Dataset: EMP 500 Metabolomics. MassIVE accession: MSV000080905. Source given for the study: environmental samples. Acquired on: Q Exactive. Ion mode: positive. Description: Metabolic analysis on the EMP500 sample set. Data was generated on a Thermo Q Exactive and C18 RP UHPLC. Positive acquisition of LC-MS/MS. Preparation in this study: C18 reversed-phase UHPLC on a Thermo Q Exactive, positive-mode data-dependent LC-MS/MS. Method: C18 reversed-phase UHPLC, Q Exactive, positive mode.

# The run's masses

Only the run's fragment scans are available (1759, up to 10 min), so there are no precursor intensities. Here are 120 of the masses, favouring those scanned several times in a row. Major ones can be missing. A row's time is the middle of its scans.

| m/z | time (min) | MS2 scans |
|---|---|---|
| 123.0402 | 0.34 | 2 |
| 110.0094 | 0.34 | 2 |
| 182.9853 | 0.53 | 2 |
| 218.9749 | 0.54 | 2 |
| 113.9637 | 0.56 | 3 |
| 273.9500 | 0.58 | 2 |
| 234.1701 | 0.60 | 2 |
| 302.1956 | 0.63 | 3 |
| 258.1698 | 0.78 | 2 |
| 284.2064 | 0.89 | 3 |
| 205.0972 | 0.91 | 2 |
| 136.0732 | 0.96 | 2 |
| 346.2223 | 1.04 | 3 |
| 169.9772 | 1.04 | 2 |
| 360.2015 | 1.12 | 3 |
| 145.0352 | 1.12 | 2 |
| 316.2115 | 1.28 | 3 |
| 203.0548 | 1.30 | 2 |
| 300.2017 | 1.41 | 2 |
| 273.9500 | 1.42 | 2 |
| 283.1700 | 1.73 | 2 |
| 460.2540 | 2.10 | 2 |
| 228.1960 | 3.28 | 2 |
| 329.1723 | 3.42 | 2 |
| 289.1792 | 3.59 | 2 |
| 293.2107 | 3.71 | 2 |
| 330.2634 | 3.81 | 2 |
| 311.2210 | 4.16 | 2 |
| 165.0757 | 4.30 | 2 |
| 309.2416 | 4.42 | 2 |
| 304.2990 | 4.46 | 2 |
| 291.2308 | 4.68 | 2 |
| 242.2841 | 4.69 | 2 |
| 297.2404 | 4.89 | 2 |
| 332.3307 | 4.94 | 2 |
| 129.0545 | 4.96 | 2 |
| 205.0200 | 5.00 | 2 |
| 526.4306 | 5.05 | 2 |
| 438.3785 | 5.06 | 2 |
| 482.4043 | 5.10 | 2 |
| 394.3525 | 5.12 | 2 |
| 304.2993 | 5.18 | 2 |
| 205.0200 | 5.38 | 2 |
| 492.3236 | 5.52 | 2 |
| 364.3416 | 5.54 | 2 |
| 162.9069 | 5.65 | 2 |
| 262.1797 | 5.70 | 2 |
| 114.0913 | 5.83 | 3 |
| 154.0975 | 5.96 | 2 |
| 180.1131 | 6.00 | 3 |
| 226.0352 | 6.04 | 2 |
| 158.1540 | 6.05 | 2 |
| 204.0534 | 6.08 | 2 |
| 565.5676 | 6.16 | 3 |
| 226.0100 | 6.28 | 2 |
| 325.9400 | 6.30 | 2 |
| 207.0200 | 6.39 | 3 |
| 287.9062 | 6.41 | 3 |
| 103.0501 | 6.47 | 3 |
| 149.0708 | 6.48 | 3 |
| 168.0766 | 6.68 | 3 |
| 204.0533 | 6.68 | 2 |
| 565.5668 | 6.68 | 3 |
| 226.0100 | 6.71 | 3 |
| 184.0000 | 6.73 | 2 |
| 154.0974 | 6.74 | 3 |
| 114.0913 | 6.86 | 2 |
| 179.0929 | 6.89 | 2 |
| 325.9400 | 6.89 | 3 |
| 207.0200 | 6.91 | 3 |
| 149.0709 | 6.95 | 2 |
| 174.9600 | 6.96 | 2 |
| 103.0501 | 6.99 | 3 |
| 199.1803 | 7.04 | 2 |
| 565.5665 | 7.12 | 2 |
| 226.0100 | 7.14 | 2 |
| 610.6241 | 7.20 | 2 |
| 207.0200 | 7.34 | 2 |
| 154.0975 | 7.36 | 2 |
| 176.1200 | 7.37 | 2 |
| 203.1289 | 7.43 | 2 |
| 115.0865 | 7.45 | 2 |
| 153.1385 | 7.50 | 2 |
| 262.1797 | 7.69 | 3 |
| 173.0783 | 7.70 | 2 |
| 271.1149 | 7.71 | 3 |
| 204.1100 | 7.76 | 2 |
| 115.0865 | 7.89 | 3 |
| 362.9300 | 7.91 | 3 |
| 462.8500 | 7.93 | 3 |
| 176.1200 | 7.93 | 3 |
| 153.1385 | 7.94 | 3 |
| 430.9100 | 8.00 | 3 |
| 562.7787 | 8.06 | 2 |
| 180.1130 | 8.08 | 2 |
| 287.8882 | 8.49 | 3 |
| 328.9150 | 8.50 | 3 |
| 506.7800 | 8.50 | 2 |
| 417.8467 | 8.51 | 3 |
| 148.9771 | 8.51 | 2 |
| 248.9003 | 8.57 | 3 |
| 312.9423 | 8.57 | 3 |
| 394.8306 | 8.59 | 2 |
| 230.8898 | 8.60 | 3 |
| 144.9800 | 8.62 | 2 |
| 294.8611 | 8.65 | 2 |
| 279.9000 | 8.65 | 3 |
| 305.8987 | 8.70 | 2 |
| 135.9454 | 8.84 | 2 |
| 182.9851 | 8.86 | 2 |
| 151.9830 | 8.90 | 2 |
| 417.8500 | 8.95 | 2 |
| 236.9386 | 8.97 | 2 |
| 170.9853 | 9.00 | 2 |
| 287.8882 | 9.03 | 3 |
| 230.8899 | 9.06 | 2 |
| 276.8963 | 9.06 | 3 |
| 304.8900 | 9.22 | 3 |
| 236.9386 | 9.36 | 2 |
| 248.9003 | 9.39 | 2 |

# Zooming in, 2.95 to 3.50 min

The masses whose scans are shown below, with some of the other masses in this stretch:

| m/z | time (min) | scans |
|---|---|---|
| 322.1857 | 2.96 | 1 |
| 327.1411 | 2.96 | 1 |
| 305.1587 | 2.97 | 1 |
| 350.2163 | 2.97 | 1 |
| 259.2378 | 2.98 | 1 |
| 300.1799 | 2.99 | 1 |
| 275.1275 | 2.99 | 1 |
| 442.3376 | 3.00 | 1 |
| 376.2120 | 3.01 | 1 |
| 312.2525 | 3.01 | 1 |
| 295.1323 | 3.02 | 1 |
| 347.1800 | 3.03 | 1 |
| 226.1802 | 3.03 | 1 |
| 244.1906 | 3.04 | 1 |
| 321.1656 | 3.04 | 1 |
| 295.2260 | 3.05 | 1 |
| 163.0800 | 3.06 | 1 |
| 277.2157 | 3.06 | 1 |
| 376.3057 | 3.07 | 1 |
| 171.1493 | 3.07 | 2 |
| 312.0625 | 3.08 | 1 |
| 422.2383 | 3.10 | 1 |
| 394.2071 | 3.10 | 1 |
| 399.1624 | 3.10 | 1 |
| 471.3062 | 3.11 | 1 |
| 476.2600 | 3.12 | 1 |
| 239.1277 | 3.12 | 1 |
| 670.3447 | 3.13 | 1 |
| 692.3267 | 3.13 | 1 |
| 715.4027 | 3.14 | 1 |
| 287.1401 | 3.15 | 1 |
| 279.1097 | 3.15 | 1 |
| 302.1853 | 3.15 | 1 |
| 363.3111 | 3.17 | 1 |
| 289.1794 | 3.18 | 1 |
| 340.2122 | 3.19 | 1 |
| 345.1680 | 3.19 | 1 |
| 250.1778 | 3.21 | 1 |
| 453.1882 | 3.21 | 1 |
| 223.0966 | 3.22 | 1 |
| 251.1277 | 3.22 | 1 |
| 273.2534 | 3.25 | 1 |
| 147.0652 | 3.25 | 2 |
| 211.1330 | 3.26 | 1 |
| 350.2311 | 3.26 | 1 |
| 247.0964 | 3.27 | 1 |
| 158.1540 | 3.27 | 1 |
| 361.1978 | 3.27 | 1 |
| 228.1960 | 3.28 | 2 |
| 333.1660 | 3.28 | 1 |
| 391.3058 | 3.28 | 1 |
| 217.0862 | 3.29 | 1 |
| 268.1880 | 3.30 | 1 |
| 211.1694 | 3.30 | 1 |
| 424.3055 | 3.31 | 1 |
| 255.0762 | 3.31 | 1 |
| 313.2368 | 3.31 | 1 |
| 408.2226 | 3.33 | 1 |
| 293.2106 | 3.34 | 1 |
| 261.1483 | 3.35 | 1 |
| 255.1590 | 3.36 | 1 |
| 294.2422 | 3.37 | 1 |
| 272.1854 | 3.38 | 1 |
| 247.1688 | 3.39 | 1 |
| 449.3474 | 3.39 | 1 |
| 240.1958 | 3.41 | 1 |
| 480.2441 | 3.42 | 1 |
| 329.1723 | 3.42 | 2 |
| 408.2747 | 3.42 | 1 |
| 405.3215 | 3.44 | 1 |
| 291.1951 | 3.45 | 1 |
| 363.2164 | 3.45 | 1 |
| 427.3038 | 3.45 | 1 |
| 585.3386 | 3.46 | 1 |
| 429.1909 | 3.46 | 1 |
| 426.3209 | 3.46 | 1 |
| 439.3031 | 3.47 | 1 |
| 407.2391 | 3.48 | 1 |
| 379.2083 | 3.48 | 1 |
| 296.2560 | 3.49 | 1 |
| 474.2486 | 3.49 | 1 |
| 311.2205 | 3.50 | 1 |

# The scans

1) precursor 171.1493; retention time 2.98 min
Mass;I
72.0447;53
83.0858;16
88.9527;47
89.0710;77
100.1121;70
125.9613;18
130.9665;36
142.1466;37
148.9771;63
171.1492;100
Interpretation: Ion C9H19N2O+, likely [M+H]+ of C9H18N2O; structure open. Confidence 0.90.
Ranked candidates for C9H18N2O [M+H]+:
3-Cyclohexyl-1,1-dimethylurea, CN(C)C(=O)NC1CCCCC1 (33%)
1-Cyclohexyl-3-ethylurea, CCNC(=O)NC1CCCCC1 (4%)
none of these (63%)
Assigned peaks:
171.1492 precursor
100.1121 C6H14N+ (loss of C3H5NO)
89.0710 C3H9N2O+ (loss of C6H10)
83.0858 C6H11+ (loss of C3H8N2O)
72.0447 C3H6NO+ (loss of C6H13N)

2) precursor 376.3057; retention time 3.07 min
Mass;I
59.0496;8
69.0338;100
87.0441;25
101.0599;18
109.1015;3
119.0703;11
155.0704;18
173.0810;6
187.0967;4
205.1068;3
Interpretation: Ion C20H42NO5+, likely [M+NH4]+ of C20H38O5; structure open. Confidence 0.78.
Assigned peaks:
173.0810 C8H13O4+
155.0704 C8H11O3+
119.0703 C5H11O3+
101.0599 C5H9O2+
87.0441 C4H7O2+
69.0338 C4H5O+
59.0496 C3H7O+

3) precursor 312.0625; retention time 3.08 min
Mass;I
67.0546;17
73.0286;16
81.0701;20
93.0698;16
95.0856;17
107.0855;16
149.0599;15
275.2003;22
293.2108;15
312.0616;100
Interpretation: Fragments with one fitting formula: 107.0855 C8H11+, 95.0856 C7H11+, 93.0698 C7H9+, 81.0701 C6H9+, 73.0286 C3H5O2+, 67.0546 C5H7+.

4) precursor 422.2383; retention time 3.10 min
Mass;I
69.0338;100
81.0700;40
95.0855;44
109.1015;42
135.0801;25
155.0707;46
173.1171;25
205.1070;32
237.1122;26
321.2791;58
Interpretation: Best ion formula, uncertain: C19H36NO9+. Confidence 0.82.
Assigned peaks:
205.1070 C9H17O5+
173.1171 C9H17O3+
155.0707 C8H11O3+
135.0801 C9H11O+
109.1015 C8H13+
95.0855 C7H11+
81.0700 C6H9+
69.0338 C4H5O+

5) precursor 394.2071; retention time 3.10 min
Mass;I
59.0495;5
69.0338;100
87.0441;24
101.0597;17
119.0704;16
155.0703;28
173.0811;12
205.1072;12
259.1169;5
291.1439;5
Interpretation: Ion C17H32NO9+, likely [M+NH4]+ of C17H28O9; structure open. Confidence 0.97. Class: Carboxylic acids and derivatives.
Ranked candidates for C17H28O9 [M+NH4]+:
COC(=O)CC(C)OC(=O)CC(C)OC(=O)CC(C)OC(=O)CC(C)O (in silico) (18%)
none of these (82%)
Assigned peaks:
291.1439 C13H23O7+ (loss of C4H9NO2)
259.1169 C12H19O6+ (loss of C5H13NO3)
205.1072 C9H17O5+ (loss of C8H15NO4)
173.0811 C8H13O4+
155.0703 C8H11O3+
119.0704 C5H11O3+
101.0597 C5H9O2+
87.0441 C4H7O2+
69.0338 C4H5O+
59.0495 C3H7O+

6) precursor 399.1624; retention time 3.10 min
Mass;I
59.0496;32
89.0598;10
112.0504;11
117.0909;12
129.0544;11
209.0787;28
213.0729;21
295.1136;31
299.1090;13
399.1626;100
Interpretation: Comes out with scan 5, and the two masses fit one molecule, C17H28O9, as [M+NH4]+ there and [M+Na]+ here. That would make the ion C17H28NaO9+.
Ranked candidates for C17H28O9 [M+Na]+:
COC(=O)CC(C)OC(=O)CC(C)OC(=O)CC(C)OC(=O)CC(C)O (in silico) (16%)
COC(C)CC(=O)OC(C)CC(=O)OC(C)CC(=O)OC(C)CC(=O)O (in silico) (3%)
none of these (81%)
Assigned peaks:
399.1626 precursor
299.1090 C12H20NaO7+ (loss of C5H8O2)
295.1136 C13H20NaO6+ (loss of C4H8O3)
213.0729 C8H14NaO5+ (loss of C9H14O4)
209.0787 C9H14NaO4+ (loss of C8H14O5)
129.0544 C6H9O3+
117.0909 C6H13O2+
89.0598 C4H9O2+
59.0496 C3H7O+

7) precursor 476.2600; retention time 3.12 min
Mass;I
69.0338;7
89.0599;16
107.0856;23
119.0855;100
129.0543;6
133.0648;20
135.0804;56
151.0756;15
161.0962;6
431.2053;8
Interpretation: Best ion formula, uncertain: C24H39NNaO7+. This ion alone may not settle the call. Confidence 0.76.
Assigned peaks:
431.2053 C22H32NaO7+ (loss of C2H7N)
161.0962 C11H13O+
151.0756 C9H11O2+
135.0804 C9H11O+
133.0648 C9H9O+
129.0543 C6H9O3+
119.0855 C9H11+
107.0856 C8H11+
69.0338 C4H5O+

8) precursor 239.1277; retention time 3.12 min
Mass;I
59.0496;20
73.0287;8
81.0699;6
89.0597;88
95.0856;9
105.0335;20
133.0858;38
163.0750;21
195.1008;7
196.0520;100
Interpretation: Ion C13H19O4+, likely [M+H]+ of C13H18O4; structure open. Confidence 0.91. Class: Benzene and substituted derivatives. A better scan would help confirm this.
Assigned peaks:
195.1008 C11H15O3+ (loss of C2H4O)
163.0750 C10H11O2+ (loss of C3H8O2)
133.0858 C6H13O3+ (loss of C7H6O)
105.0335 C7H5O+ (loss of C6H14O3)
95.0856 C7H11+ (loss of C6H8O4)
89.0597 C4H9O2+ (loss of C9H10O2)
81.0699 C6H9+ (loss of C7H10O4)
73.0287 C3H5O2+ (loss of C10H14O2)
59.0496 C3H7O+ (loss of C10H12O3)

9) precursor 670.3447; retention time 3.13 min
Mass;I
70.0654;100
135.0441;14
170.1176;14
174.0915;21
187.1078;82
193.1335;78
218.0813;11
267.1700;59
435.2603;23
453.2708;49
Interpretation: Best ion formula, uncertain: C34H48N5O9+. Confidence 0.51.
Assigned peaks:
453.2708 C22H37N4O6+
267.1700 C14H23N2O3+
218.0813 C12H12NO3+
193.1335 C11H17N2O+
187.1078 C8H15N2O3+
174.0915 C11H12NO+
170.1176 C9H16NO2+
135.0441 C8H7O2+
70.0654 C4H8N+

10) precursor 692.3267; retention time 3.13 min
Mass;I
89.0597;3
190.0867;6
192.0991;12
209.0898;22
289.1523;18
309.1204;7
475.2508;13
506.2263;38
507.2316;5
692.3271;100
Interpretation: Fragments with one fitting formula: 89.0597 C4H9O2+.

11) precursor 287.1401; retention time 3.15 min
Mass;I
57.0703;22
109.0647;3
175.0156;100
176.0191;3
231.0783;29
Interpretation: Ion C14H24O4P+, likely [M+H]+ of C14H23O4P; structure open. Confidence 0.98.
Assigned peaks:
231.0783 C10H16O4P+ (loss of C4H8)
175.0156 C6H8O4P+ (loss of C8H16)
57.0703 C4H9+

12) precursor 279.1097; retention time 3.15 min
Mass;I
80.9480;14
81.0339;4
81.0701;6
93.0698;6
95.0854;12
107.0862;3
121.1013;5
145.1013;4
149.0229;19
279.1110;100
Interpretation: Best ion formula, uncertain: C15H16N2NaO2+. This ion alone may not settle the call. Confidence 0.68.
Assigned peaks:
279.1110 precursor
145.1013 C11H13+ (loss of C4H3N2NaO2)
121.1013 C9H13+ (loss of C6H3N2NaO2)
107.0862 C8H11+ (loss of C7H5N2NaO2)
95.0854 C7H11+ (loss of C8H5N2NaO2)
93.0698 C7H9+ (loss of C8H7N2NaO2)
81.0701 C6H9+ (loss of C9H7N2NaO2)
81.0339 C5H5O+ (loss of C10H11N2NaO)

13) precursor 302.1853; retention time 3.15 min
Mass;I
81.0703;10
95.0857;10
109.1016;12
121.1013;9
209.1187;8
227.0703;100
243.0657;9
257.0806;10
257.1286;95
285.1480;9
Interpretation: Precursor loses C2H7N to 257.1286. Fragments with one fitting formula: 121.1013 C9H13+, 109.1016 C8H13+, 95.0857 C7H11+, 81.0703 C6H9+.

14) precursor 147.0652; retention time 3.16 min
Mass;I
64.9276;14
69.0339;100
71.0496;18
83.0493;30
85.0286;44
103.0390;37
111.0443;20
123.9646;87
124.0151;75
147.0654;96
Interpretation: The ion is C6H11O4+. Confidence 1.00.
Ranked candidates:
Isosorbide, OC1COC2C(O)COC12 as [M+H]+ (21%)
1,5-anhydro-glucitol, OCC1OCC(O)C(O)C1O as [M+H-H2O]+ (8%)
Arabino-2-deoxyhexose, OCC1OC(O)CC(O)C1O as [M+H-H2O]+ (7%)
2-[(1R)-1,2-dihydroxyethyl]oxolane-3,4-diol, OCC(O)C1OCC(O)C1O as [M+H-H2O]+ (5%)
5-[(1R)-1,2-dihydroxyethyl]oxolane-2,4-diol, OCC(O)C1OC(O)CC1O as [M+H-H2O]+ (3%)
none of these (56%)
Assigned peaks:
147.0654 precursor
111.0443 C6H7O2+ (loss of 2 H2O)
103.0390 C4H7O3+ (loss of C2H4O)
85.0286 C4H5O2+ (loss of C2H6O2)
83.0493 C5H7O+ (loss of CH2O2 + H2O)
71.0496 C4H7O+ (loss of C2H4O3)
69.0339 C4H5O+ (loss of C2H6O3)

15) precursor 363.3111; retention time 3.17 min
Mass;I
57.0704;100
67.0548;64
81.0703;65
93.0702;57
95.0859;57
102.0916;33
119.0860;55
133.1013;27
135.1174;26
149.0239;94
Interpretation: Fragments with one fitting formula: 135.1174 C10H15+, 133.1013 C10H13+, 119.0860 C9H11+, 95.0859 C7H11+, 93.0702 C7H9+, 81.0703 C6H9+, 67.0548 C5H7+, 57.0704 C4H9+.

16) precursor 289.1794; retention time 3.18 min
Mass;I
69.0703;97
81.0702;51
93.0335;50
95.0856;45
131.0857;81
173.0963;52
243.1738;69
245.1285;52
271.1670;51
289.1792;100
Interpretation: The ion is C18H25O3+. Confidence 1.00.
Ranked candidates for C18H24O3 [M+H]+:
CCC=CCC1C(=O)C=CC1CC#CCCCCC(=O)O (23%)
CCC1OC(=O)CCCCC=CCC#CC2C1CC1OC12 (9%)
none of these (68%)
Assigned peaks:
289.1792 precursor
243.1738 C17H23O+ (loss of CH2O2)
173.0963 C12H13O+ (loss of C6H12O2)
131.0857 C10H11+ (loss of C8H14O3)
95.0856 C7H11+ (loss of C11H14O3)
93.0335 C6H5O+ (loss of C12H20O2)
81.0702 C6H9+
69.0703 C5H9+

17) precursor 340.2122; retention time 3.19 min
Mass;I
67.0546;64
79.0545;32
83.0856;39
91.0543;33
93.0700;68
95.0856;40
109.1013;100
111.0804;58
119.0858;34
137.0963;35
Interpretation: Ion C18H30NO5+, likely [M+NH4]+ of C18H26O5; structure open. Confidence 0.87.
Assigned peaks:
137.0963 C9H13O+
119.0858 C9H11+
111.0804 C7H11O+
109.1013 C8H13+
95.0856 C7H11+
93.0700 C7H9+
91.0543 C7H7+
83.0856 C6H11+
79.0545 C6H7+
67.0546 C5H7+

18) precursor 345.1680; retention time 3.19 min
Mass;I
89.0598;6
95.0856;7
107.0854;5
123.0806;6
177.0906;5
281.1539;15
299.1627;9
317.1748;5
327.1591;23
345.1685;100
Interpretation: Appears at about the same time as scan 17, and together they fit one molecule, C18H26O5, as [M+NH4]+ there and [M+Na]+ here. From this scan alone: The ion is C20H25O5+. Confidence 0.98.
Assigned peaks:
345.1685 precursor
327.1591 C20H23O4+ (loss of H2O)
317.1748 C19H25O4+ (loss of CO)
299.1627 C19H23O3+ (loss of CH2O2)
281.1539 C19H21O2+ (loss of CH2O2 + H2O)
177.0906 C11H13O2+ (loss of C9H12O3)
123.0806 C8H11O+
107.0854 C8H11+
95.0856 C7H11+

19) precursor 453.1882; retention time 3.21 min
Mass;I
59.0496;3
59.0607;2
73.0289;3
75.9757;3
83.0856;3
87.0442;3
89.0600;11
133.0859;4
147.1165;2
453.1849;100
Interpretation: Tentative formulas, best first: C21H29N2O9+ 0.16; C22H25N6O5+ 0.09. Fragments with one fitting formula: 147.1165 C11H15+, 89.0600 C4H9O2+, 87.0442 C4H7O2+, 83.0856 C6H11+, 73.0289 C3H5O2+, 59.0607 C2H7N2+, 59.0496 C3H7O+. Often a marker: 89.0600 (polyethylene glycol unit); isomers are possible.

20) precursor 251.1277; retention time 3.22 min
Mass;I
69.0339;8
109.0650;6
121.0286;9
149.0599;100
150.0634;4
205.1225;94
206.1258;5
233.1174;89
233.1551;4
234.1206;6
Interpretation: Ion C14H19O4+, likely [M+H]+ of C14H18O4; structure open. Confidence 0.99. Class: Organooxygen compounds.
Ranked candidates for C14H18O4 [M+H]+:
5-(4-ethoxyphenyl)-3-methyl-5-oxopentanoic acid, CCOc1ccc(C(=O)CC(C)CC(=O)O)cc1 (22%)
6-(4-ethoxyphenyl)-6-oxohexanoic acid, CCOc1ccc(C(=O)CCCCC(=O)O)cc1 (17%)
none of these (61%)
Assigned peaks:
233.1174 C14H17O3+ (loss of H2O)
205.1225 C13H17O2+ (loss of CH2O2)
149.0599 C9H9O2+ (loss of C5H10O2)
121.0286 C7H5O2+ (loss of C7H14O2)
109.0650 C7H9O+ (loss of C7H10O3)
69.0339 C4H5O+ (loss of C10H14O3)

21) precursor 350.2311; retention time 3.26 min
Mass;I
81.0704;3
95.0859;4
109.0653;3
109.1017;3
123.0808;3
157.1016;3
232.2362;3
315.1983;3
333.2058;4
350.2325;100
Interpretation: Best ion formula, uncertain: C20H32NO4+. Confidence 0.83.
Assigned peaks:
350.2325 precursor
333.2058 C20H29O4+ (loss of NH3)
157.1016 C12H13+ (loss of C8H19NO4)
123.0808 C8H11O+
109.1017 C8H13+
109.0653 C7H9O+
95.0859 C7H11+
81.0704 C6H9+

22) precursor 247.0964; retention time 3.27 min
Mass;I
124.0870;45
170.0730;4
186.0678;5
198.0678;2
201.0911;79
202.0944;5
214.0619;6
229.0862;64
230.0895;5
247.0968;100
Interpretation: Ion C14H15O4+, likely [M+H]+ of C14H14O4; structure open. Confidence 0.93.
Assigned peaks:
247.0968 precursor
229.0862 C14H13O3+ (loss of H2O)
201.0911 C13H13O2+ (loss of CH2O2)

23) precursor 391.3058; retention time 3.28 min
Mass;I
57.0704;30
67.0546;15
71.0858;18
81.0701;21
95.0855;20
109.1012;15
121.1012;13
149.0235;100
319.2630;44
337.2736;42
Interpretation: Ion C21H43O6+, likely [M+H]+ of C21H42O6; structure open. Confidence 0.80.
Assigned peaks:
337.2736 C21H37O3+ (loss of 3 H2O)
319.2630 C21H35O2+
121.1012 C9H13+
109.1012 C8H13+
95.0855 C7H11+
81.0701 C6H9+
71.0858 C5H11+
67.0546 C5H7+
57.0704 C4H9+

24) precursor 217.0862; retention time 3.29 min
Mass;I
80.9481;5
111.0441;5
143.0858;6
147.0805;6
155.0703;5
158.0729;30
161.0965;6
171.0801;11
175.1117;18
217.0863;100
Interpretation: Ion C13H13O3+, likely [M+H]+ of C13H12O3; structure open. Confidence 0.84.
Ranked candidates for C13H12O3 [M+H]+:
3-Methoxy-5-Methyl-1-Naphthoic Acid, COc1cc(C(=O)O)c2cccc(C)c2c1 (29%)
3-[2-(4-methoxyphenyl)ethenyl]-2H-furan-5-one, COc1ccc(C=CC2=CC(=O)OC2)cc1 (7%)
none of these (64%)
Assigned peaks:
217.0863 precursor
171.0801 C12H11O+ (loss of CH2O2)
161.0965 C11H13O+ (loss of C2O2)
158.0729 C11H10O+•
147.0805 C10H11O+ (loss of C3H2O2)
143.0858 C11H11+ (loss of C2H2O3)
111.0441 C6H7O2+ (loss of C7H6O)

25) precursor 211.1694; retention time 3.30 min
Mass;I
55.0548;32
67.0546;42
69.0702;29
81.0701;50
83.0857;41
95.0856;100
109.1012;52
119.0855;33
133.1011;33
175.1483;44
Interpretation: The ion is C13H23O2+. Confidence 1.00.
Assigned peaks:
175.1483 C13H19+ (loss of 2 H2O)
133.1011 C10H13+
109.1012 C8H13+ (loss of C5H10O2)
95.0856 C7H11+ (loss of C6H12O2)
83.0857 C6H11+ (loss of C7H12O2)
81.0701 C6H9+ (loss of C7H14O2)
69.0702 C5H9+ (loss of C8H14O2)
67.0546 C5H7+ (loss of C8H16O2)
55.0548 C4H7+ (loss of C9H16O2)

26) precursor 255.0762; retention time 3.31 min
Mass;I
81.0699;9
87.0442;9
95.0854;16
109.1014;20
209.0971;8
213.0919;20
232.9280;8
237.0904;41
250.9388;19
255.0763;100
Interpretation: Fragments with one fitting formula: 95.0854 C7H11+, 87.0442 C4H7O2+, 81.0699 C6H9+.

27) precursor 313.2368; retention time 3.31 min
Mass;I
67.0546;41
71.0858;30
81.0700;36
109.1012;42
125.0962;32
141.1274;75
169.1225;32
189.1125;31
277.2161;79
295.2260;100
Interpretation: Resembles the [M+H-H2O]+ spectrum of FA 18:2;O3 (m/z 311.2217); the precursor differs by +H2. That gives C18H33O4+. The scaffold is a hypothesis.
Assigned peaks:
295.2260 C18H31O3+ (loss of H2O)
277.2161 C18H29O2+ (loss of 2 H2O)
125.0962 C8H13O+ (loss of C10H20O3)
109.1012 C8H13+
81.0700 C6H9+
71.0858 C5H11+
67.0546 C5H7+

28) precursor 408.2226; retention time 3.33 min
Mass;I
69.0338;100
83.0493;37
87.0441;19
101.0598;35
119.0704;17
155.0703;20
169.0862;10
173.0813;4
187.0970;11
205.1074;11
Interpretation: Ion C18H34NO9+, likely [M+NH4]+ of C18H30O9; structure open. Confidence 0.97. Class: Carboxylic acids and derivatives.
Assigned peaks:
205.1074 C9H17O5+
187.0970 C9H15O4+
169.0862 C9H13O3+
155.0703 C8H11O3+
119.0704 C5H11O3+
101.0598 C5H9O2+
87.0441 C4H7O2+
83.0493 C5H7O+
69.0338 C4H5O+

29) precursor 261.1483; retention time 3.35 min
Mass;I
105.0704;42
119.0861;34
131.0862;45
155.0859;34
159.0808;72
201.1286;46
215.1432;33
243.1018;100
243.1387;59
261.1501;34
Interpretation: The ion is C16H21O3+. Confidence 1.00.
Assigned peaks:
261.1501 precursor
243.1387 C16H19O2+ (loss of H2O)
215.1432 C15H19O+ (loss of CH2O2)
201.1286 C14H17O+ (loss of C2H4O2)
159.0808 C11H11O+ (loss of C5H10O2)
155.0859 C12H11+ (loss of C4H10O3)
131.0862 C10H11+ (loss of C6H10O3)
119.0861 C9H11+ (loss of C7H10O3)
105.0704 C8H9+ (loss of C8H12O3)

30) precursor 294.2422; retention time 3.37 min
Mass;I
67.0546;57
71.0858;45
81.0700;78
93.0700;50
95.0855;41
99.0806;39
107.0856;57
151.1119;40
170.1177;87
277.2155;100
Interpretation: The ion is C18H32NO2+. Confidence 0.93.
Assigned peaks:
277.2155 C18H29O2+ (loss of NH3)
170.1177 C9H16NO2+ (loss of C9H16)
151.1119 C10H15O+ (loss of C8H17NO)
107.0856 C8H11+ (loss of C10H21NO2)
99.0806 C6H11O+ (loss of C12H21NO)
95.0855 C7H11+ (loss of C11H21NO2)
93.0700 C7H9+
81.0700 C6H9+
71.0858 C5H11+
67.0546 C5H7+

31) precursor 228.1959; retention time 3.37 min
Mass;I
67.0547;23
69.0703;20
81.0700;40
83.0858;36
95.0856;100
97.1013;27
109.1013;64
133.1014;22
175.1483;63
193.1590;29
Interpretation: The ion is C13H26NO2+. Confidence 1.00. Class: Fatty Acyls.
Assigned peaks:
193.1590 C13H21O+ (loss of H2O + NH3)
175.1483 C13H19+ (loss of 2 H2O + NH3)
133.1014 C10H13+
109.1013 C8H13+ (loss of C5H13NO2)
97.1013 C7H13+ (loss of C6H13NO2)
95.0856 C7H11+ (loss of C6H15NO2)
83.0858 C6H11+ (loss of C7H15NO2)
81.0700 C6H9+ (loss of C7H17NO2)
69.0703 C5H9+ (loss of C8H17NO2)
67.0547 C5H7+ (loss of C8H19NO2)

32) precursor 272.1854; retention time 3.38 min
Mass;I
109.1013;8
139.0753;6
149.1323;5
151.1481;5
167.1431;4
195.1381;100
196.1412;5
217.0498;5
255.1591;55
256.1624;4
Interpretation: The ion is C14H26NO4+. Confidence 1.00.
Assigned peaks:
255.1591 C14H23O4+ (loss of NH3)
195.1381 C12H19O2+ (loss of C2H7NO2)
151.1481 C11H19+ (loss of C3H7NO4)
149.1323 C11H17+ (loss of C3H9NO4)
139.0753 C8H11O2+ (loss of C6H15NO2)
109.1013 C8H13+ (loss of C6H13NO4)

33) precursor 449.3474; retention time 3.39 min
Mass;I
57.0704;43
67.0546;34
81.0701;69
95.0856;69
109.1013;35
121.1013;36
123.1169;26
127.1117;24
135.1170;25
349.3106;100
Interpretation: Tentative formulas, best first: C24H49O7+ 0.73. Top candidate: [M+H]+ of C24H48O7. If C24H49O7+: fragment formulas: 349.3106 C23H41O2+, 135.1170 C10H15+, 127.1117 C8H15O+, 123.1169 C9H15+, 121.1013 C9H13+, 109.1013 C8H13+, 95.0856 C7H11+, 81.0701 C6H9+, 67.0546 C5H7+, 57.0704 C4H9+.

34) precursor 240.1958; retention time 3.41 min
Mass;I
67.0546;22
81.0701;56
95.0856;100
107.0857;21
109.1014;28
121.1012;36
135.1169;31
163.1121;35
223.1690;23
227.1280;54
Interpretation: The ion is C14H26NO2+. Confidence 0.99.
Assigned peaks:
223.1690 C14H23O2+ (loss of NH3)
163.1121 C11H15O+
135.1169 C10H15+ (loss of C4H11NO2)
121.1012 C9H13+ (loss of C5H13NO2)
109.1014 C8H13+ (loss of C6H13NO2)
107.0857 C8H11+ (loss of C6H15NO2)
95.0856 C7H11+ (loss of C7H15NO2)
81.0701 C6H9+ (loss of C8H17NO2)
67.0546 C5H7+ (loss of C9H19NO2)

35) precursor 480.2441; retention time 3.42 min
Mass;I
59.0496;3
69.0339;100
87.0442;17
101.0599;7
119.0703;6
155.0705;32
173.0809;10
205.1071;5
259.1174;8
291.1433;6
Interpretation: Ion C21H38NO11+, likely [M+NH4]+ of C21H34O11; structure open. Confidence 0.99. Class: Carboxylic acids and derivatives.
Ranked candidates for C21H34O11 [M+NH4]+:
COC(=O)CC(C)OC(=O)CC(C)OC(=O)CC(C)OC(=O)CC(C)OC(=O)CC(C)O (in silico) (20%)
none of these (80%)
Assigned peaks:
291.1433 C13H23O7+ (loss of C8H15NO4)
259.1174 C12H19O6+
205.1071 C9H17O5+
173.0809 C8H13O4+
155.0705 C8H11O3+
119.0703 C5H11O3+
101.0599 C5H9O2+
87.0442 C4H7O2+
69.0339 C4H5O+

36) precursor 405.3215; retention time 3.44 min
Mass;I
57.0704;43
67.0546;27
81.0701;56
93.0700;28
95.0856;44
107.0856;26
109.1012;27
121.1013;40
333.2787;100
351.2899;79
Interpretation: Ion C22H45O6+, likely [M+H]+ of C22H44O6; structure open. Confidence 0.98. Class: Fatty Acyls.
Ranked candidates for C22H44O6 [M+H]+:
CCCCCCCC(O)C(O)CCC(O)C(O)CCCCCCCCC(=O)O (in silico) (7%)
3,5,10,14,15-pentahydroxy-12,16-dimethylicosan-2-one, CCCCC(C)C(O)C(O)CC(C)CC(O)CCCCC(O)CC(O)C(C)=O (7%)
9,10,12,13-tetrahydroxydocosanoic acid, CCCCCCCCCC(O)C(O)CC(O)C(O)CCCCCCCC(=O)O (7%)
none of these (79%)
Assigned peaks:
351.2899 C22H39O3+ (loss of 3 H2O)
333.2787 C22H37O2+
121.1013 C9H13+
109.1012 C8H13+
107.0856 C8H11+
95.0856 C7H11+
93.0700 C7H9+
81.0701 C6H9+
67.0546 C5H7+
57.0704 C4H9+

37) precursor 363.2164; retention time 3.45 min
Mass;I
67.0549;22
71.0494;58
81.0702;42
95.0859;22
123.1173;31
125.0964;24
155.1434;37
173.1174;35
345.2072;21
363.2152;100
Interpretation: Ion C21H31O5+, likely [M+H]+ of C21H30O5; structure open. Confidence 0.84.
Assigned peaks:
363.2152 precursor
345.2072 C21H29O4+ (loss of H2O)
173.1174 C9H17O3+ (loss of C12H14O2)
155.1434 C10H19O+
125.0964 C8H13O+
123.1173 C9H15+
95.0859 C7H11+
81.0702 C6H9+
71.0494 C4H7O+
67.0549 C5H7+

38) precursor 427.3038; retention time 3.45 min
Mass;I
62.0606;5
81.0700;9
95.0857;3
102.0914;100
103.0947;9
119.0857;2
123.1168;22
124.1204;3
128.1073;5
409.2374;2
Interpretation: Appears at about the same time as scan 36, and the two masses fit one molecule, C22H44O6, as [M+H]+ there and [M+Na]+ here. Without that clue: Fragments with one fitting formula: 123.1168 C9H15+, 81.0700 C6H9+.

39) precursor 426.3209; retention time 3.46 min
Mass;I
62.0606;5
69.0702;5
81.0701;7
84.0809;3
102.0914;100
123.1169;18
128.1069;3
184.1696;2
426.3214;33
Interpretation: Ion C24H44NO5+, likely [M+H]+ of C24H43NO5; structure open. Confidence 0.77.
Assigned peaks:
426.3214 precursor
123.1169 C9H15+
102.0914 C5H12NO+
81.0701 C6H9+
69.0702 C5H9+
62.0606 C2H8NO+

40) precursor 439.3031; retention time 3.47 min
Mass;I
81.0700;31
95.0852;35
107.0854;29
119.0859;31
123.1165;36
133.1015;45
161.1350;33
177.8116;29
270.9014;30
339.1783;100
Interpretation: Tentative formulas, best first: C29H43OS+ 0.47; C25H43O6+ 0.28. Fragments with one fitting formula: 133.1015 C10H13+, 123.1165 C9H15+, 119.0859 C9H11+, 107.0854 C8H11+, 95.0852 C7H11+, 81.0700 C6H9+.

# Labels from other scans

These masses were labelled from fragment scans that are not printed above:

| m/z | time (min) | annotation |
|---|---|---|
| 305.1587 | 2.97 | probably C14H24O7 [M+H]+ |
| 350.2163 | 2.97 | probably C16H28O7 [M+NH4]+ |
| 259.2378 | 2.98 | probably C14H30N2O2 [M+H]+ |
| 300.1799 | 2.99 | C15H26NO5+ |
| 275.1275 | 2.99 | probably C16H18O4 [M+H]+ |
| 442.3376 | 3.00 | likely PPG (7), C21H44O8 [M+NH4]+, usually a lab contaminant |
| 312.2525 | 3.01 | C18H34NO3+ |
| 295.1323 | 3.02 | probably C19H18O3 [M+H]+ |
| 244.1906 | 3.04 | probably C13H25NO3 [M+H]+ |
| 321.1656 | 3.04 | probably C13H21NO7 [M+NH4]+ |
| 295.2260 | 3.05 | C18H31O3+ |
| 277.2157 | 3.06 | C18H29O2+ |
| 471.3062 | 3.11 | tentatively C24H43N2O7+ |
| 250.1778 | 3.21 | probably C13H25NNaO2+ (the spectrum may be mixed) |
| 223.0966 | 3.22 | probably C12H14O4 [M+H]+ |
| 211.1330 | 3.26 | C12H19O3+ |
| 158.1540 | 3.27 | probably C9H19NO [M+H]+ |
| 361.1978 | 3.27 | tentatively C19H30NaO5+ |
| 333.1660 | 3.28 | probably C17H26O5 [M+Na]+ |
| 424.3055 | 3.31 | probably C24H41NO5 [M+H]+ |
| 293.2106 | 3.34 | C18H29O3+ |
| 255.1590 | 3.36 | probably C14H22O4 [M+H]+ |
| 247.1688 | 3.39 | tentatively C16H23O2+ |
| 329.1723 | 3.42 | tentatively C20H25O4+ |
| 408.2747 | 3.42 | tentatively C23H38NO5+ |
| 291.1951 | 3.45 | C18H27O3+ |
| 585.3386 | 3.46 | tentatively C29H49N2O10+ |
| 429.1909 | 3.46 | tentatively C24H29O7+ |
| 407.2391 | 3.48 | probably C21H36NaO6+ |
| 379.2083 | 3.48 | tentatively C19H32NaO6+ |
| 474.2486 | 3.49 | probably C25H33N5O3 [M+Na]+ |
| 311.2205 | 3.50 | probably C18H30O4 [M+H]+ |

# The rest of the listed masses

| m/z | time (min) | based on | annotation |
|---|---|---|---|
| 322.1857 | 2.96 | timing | probably [M+NH4]+ of the molecule that gives 305.1587 (C14H24O7) |
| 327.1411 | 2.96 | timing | probably [M+Na]+ of the molecule that gives 305.1587 (C14H24O7) |
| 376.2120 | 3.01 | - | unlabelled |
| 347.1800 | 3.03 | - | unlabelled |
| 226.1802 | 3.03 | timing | probably [M+H-H2O]+ of the molecule that gives 244.1906 (C13H25NO3) |
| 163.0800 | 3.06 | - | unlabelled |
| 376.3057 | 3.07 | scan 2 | probably C20H38O5 [M+NH4]+ |
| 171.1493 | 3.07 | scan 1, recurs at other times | probably C9H18N2O [M+H]+ (perhaps background, or a peak's tail) |
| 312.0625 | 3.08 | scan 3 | unlabelled |
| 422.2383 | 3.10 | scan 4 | tentatively C19H36NO9+ |
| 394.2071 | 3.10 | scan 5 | probably C17H28O9 [M+NH4]+ |
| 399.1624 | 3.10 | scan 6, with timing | probably [M+Na]+ of the molecule that gives 394.2071 (C17H28O9) |
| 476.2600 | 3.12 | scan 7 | tentatively C24H39NNaO7+ |
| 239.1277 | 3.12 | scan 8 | probably C13H18O4 [M+H]+ |
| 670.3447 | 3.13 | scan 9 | tentatively C34H48N5O9+ |
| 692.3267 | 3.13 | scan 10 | unlabelled |
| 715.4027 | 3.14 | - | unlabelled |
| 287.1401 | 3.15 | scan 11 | probably C14H23O4P [M+H]+ |
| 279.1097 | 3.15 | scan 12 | tentatively C15H16N2NaO2+ |
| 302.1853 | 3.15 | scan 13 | unlabelled |
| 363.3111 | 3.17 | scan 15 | unlabelled |
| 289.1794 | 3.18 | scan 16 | C18H25O3+ |
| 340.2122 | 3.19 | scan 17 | probably C18H26O5 [M+NH4]+ |
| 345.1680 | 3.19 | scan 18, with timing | C20H25O5+, though it may just be [M+Na]+ of the molecule that gives 340.2122 (C18H26O5) |
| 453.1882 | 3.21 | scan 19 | unlabelled |
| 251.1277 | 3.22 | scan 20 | probably C14H18O4 [M+H]+ |
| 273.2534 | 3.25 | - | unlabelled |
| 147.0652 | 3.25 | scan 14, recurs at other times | C6H11O4+ (perhaps background, or a peak's tail) |
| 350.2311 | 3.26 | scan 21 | tentatively C20H32NO4+ |
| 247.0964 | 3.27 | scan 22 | probably C14H14O4 [M+H]+ |
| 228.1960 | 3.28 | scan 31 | C13H26NO2+ |
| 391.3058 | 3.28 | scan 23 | probably C21H42O6 [M+H]+ |
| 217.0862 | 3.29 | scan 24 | probably C13H12O3 [M+H]+ |
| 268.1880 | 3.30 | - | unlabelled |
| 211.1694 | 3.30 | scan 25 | C13H23O2+ |
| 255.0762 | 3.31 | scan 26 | unlabelled |
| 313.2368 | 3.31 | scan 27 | C18H33O4+ |
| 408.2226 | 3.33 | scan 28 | probably C18H30O9 [M+NH4]+ |
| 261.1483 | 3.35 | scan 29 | C16H21O3+ |
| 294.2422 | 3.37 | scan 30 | C18H32NO2+ |
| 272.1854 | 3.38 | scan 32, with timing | probably [M+NH4]+ of the molecule that gives 255.1590 (C14H22O4) |
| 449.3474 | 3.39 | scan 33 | unlabelled |
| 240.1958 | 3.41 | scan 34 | C14H26NO2+ |
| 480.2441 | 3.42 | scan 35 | probably C21H34O11 [M+NH4]+ |
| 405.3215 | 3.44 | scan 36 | probably C22H44O6 [M+H]+ |
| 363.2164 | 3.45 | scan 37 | probably C21H30O5 [M+H]+ |
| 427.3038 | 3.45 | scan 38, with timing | probably [M+Na]+ of the molecule that gives 405.3215 (C22H44O6) |
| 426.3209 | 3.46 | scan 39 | probably C24H43NO5 [M+H]+ |
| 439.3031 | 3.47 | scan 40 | unlabelled |
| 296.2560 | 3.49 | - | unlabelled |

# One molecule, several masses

- At 2.97 min, 3 masses probably come from one molecule, C14H24O7: 305.1587 [M+H]+, 327.1411 [M+Na]+ and 322.1857 [M+NH4]+.
- At 3.04 min, 2 masses probably come from one molecule, C13H25NO3: 244.1906 [M+H]+ and 226.1802 [M+H-H2O]+.
- At 3.10 min, 2 masses probably come from one molecule, C17H28O9: 394.2071 [M+NH4]+ and 399.1624 [M+Na]+.
- At 3.36 min, 2 masses probably come from one molecule, C14H22O4: 255.1590 [M+H]+ and 272.1854 [M+NH4]+.
- At 3.44 min, 2 masses probably come from one molecule, C22H44O6: 405.3215 [M+H]+ and 427.3038 [M+Na]+.